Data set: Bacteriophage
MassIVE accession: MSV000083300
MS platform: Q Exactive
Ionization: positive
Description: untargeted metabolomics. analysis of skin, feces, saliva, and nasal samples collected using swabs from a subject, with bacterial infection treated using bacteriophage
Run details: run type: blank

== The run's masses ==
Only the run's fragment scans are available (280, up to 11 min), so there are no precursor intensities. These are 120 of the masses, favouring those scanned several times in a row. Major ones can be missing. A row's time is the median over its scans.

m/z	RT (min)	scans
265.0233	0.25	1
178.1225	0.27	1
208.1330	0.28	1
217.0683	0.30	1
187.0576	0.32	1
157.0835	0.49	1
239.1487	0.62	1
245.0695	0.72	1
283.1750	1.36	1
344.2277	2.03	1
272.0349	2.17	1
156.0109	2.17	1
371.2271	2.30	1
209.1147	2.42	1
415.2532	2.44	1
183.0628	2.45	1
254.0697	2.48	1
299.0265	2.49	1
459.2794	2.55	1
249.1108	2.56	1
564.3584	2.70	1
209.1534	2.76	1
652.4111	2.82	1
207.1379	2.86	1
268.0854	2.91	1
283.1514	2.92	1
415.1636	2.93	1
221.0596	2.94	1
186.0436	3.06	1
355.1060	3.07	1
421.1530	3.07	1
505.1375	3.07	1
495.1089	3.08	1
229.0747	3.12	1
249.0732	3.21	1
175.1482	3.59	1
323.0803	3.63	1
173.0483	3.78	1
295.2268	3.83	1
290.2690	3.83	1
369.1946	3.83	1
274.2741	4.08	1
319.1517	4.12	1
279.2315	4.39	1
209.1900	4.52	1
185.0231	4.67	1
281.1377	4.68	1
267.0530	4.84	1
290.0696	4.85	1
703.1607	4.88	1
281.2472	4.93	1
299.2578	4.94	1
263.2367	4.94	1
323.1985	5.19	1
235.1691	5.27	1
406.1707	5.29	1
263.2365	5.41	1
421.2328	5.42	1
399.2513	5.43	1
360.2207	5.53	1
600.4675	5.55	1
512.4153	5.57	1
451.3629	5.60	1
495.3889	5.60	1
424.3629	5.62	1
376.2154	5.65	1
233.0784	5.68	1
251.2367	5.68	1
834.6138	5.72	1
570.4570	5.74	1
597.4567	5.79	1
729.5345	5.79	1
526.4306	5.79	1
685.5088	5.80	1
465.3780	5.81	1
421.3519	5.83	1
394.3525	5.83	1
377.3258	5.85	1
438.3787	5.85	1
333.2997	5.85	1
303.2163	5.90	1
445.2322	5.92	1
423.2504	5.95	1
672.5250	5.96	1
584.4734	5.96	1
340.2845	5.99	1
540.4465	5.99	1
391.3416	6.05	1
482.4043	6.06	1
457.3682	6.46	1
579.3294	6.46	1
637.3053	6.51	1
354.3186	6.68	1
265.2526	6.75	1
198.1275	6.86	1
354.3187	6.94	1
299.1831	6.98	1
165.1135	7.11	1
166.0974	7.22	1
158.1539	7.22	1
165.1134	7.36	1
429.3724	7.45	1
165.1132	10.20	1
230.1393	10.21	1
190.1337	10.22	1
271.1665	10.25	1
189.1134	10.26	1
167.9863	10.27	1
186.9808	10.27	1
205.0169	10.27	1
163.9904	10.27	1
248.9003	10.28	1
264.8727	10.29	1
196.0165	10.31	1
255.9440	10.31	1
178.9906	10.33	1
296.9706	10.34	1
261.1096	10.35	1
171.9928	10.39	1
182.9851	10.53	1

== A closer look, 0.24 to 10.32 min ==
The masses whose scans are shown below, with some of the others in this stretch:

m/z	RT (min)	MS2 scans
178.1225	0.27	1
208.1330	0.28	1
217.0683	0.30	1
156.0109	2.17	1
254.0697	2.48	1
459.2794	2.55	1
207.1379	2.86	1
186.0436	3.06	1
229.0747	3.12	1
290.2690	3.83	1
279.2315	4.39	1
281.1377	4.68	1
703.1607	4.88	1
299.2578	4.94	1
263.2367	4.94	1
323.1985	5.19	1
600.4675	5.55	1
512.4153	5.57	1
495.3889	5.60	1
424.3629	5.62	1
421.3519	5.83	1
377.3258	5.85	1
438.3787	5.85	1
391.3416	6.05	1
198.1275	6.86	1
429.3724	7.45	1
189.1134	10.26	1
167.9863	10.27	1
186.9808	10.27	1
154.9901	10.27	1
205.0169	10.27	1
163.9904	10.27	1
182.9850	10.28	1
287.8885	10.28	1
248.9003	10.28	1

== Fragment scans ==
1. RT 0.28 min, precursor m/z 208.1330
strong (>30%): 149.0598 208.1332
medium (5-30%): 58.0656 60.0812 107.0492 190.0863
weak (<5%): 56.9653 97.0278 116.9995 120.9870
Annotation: Ion formula C12H18NO2+; adduct and structure open. Confidence 1.00.

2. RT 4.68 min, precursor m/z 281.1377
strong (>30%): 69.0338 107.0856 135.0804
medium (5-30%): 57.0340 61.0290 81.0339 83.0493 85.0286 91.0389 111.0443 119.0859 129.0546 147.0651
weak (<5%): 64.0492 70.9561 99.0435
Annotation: Ion formula C15H21O5+; adduct and structure open. Confidence 1.00.
Ranked candidates for C15H22O6 [M+H-H2O]+:
Cc1ccc(C2OC(CO)C(O)C(C(O)CO)O2)cc1C, p=0.27
Cc1ccc(C2OCC(O)C(C(O)C(O)CO)O2)cc1C, p=0.09
Cc1ccc(C2OCC(O)C(C(O)C(O)CO)O2)c(C)c1, p=0.07
none of these, p=0.57

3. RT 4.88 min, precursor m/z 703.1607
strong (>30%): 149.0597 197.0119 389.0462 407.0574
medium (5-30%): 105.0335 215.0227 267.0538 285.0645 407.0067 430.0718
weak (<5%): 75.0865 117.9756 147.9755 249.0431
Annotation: Level 4: C29H33F2N2O14S+.

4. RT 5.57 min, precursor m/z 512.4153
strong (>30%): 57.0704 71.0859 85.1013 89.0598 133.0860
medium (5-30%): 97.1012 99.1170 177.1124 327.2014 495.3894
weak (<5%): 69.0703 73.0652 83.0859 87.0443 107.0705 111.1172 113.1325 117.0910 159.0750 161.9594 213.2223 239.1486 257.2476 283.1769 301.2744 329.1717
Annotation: Tentatively Dodecylheptaglycol, CCCCCCCCCCCCOCCOCCOCCOCCOCCOCCOCCO or a related isomer (C26H54O8, [M+NH4]+). Confidence 0.54. Likely class: Organooxygen compounds.

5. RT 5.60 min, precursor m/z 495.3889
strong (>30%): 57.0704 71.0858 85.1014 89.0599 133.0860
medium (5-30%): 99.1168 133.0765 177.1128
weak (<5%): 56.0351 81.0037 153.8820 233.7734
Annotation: Appears at about the same time as scan 4, and together they fit one molecule, C26H54O8, as [M+NH4]+ there and [M+H]+ here. That would make the ion C26H55O8+.

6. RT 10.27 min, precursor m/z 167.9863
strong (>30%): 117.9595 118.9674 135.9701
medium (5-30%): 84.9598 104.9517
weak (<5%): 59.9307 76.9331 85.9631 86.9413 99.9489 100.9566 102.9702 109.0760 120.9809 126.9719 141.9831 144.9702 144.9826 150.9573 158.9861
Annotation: Likely inorganic or metal-containing ion. Confidence 0.80.

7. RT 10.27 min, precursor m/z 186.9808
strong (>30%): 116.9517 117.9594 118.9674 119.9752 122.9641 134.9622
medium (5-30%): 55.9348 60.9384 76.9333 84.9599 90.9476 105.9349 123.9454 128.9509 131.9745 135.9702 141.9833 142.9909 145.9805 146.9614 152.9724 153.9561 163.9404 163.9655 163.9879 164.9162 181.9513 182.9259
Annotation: Likely inorganic or metal-containing ion. Confidence 0.80.

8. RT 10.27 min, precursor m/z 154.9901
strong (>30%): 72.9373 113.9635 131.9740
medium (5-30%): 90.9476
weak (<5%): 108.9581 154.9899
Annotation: Likely inorganic or metal-containing ion. Confidence 0.80.

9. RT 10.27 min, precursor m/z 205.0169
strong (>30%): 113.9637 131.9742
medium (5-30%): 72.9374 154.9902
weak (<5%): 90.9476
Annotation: Likely inorganic or metal-containing ion. Confidence 0.80.

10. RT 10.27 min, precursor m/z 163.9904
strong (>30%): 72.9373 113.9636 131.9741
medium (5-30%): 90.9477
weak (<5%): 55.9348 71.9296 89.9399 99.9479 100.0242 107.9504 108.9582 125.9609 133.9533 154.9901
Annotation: Likely inorganic or metal-containing ion. Confidence 0.80.

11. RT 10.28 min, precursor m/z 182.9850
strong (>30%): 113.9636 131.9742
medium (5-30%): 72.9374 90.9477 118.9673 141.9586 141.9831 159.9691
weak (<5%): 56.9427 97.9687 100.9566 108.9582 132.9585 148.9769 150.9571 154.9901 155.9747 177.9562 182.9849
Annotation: Likely inorganic or metal-containing ion. Confidence 0.80.

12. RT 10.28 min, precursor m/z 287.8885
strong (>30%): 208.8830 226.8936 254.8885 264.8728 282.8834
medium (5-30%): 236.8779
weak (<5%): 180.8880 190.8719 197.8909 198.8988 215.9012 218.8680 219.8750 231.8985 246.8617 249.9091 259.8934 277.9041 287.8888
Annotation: Likely inorganic or metal-containing ion. Confidence 0.80.

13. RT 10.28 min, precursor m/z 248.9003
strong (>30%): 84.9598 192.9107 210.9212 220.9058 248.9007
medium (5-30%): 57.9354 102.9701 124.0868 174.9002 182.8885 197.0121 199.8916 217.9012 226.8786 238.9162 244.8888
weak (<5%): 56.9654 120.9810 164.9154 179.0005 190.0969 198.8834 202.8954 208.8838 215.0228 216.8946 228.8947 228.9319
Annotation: Likely inorganic or metal-containing ion. Confidence 0.80.

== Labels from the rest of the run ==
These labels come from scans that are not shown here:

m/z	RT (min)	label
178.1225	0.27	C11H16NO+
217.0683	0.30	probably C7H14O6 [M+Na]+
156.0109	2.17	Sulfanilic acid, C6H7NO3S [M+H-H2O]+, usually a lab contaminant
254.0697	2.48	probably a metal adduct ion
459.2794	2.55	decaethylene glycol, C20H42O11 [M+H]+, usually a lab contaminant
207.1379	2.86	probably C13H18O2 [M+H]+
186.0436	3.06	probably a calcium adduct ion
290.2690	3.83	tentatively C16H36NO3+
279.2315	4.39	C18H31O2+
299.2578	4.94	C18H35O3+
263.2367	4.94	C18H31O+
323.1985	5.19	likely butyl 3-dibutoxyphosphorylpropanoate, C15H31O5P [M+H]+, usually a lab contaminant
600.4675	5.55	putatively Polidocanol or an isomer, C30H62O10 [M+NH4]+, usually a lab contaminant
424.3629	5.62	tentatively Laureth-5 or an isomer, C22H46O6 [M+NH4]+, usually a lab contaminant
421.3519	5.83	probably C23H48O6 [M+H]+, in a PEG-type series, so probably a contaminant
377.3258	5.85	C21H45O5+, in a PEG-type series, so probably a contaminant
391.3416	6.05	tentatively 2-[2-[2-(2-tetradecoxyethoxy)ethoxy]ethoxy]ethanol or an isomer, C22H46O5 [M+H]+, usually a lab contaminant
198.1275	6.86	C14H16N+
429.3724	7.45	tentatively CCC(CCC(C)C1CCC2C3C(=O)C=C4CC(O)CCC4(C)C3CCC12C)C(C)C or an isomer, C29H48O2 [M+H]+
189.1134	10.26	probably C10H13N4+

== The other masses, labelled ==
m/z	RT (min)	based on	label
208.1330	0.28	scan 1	C12H18NO2+
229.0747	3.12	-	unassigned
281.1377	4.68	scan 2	C15H21O5+
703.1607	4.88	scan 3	C29H33F2N2O14S+
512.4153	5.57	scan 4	tentatively Dodecylheptaglycol or an isomer, C26H54O8 [M+NH4]+, usually a lab contaminant
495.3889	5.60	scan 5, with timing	probably [M+H]+ of the molecule that gives 512.4153 (tentatively Dodecylheptaglycol or an isomer), usually a lab contaminant
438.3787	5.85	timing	probably [M+NH4]+ of the molecule that gives 421.3519 (C23H48O6), in a PEG-type series, so probably a contaminant
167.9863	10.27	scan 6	probably an inorganic or metal-containing ion
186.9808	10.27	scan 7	probably an inorganic or metal-containing ion
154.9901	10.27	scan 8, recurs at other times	probably an inorganic or metal-containing ion (perhaps background, or a peak's tail)
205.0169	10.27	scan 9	probably an inorganic or metal-containing ion
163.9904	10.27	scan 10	probably an inorganic or metal-containing ion
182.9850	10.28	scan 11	probably an inorganic or metal-containing ion
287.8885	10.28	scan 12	probably an inorganic or metal-containing ion
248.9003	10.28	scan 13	probably an inorganic or metal-containing ion

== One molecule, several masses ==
- At 5.57 min, 2 masses probably come from one molecule, tentatively Dodecylheptaglycol or an isomer (C26H54O8), usually a lab contaminant: 512.4153 [M+NH4]+ and 495.3889 [M+H]+.
- At 5.83 min, 2 masses probably come from one molecule, C23H48O6, in a PEG-type series, so probably a contaminant: 421.3519 [M+H]+ and 438.3787 [M+NH4]+.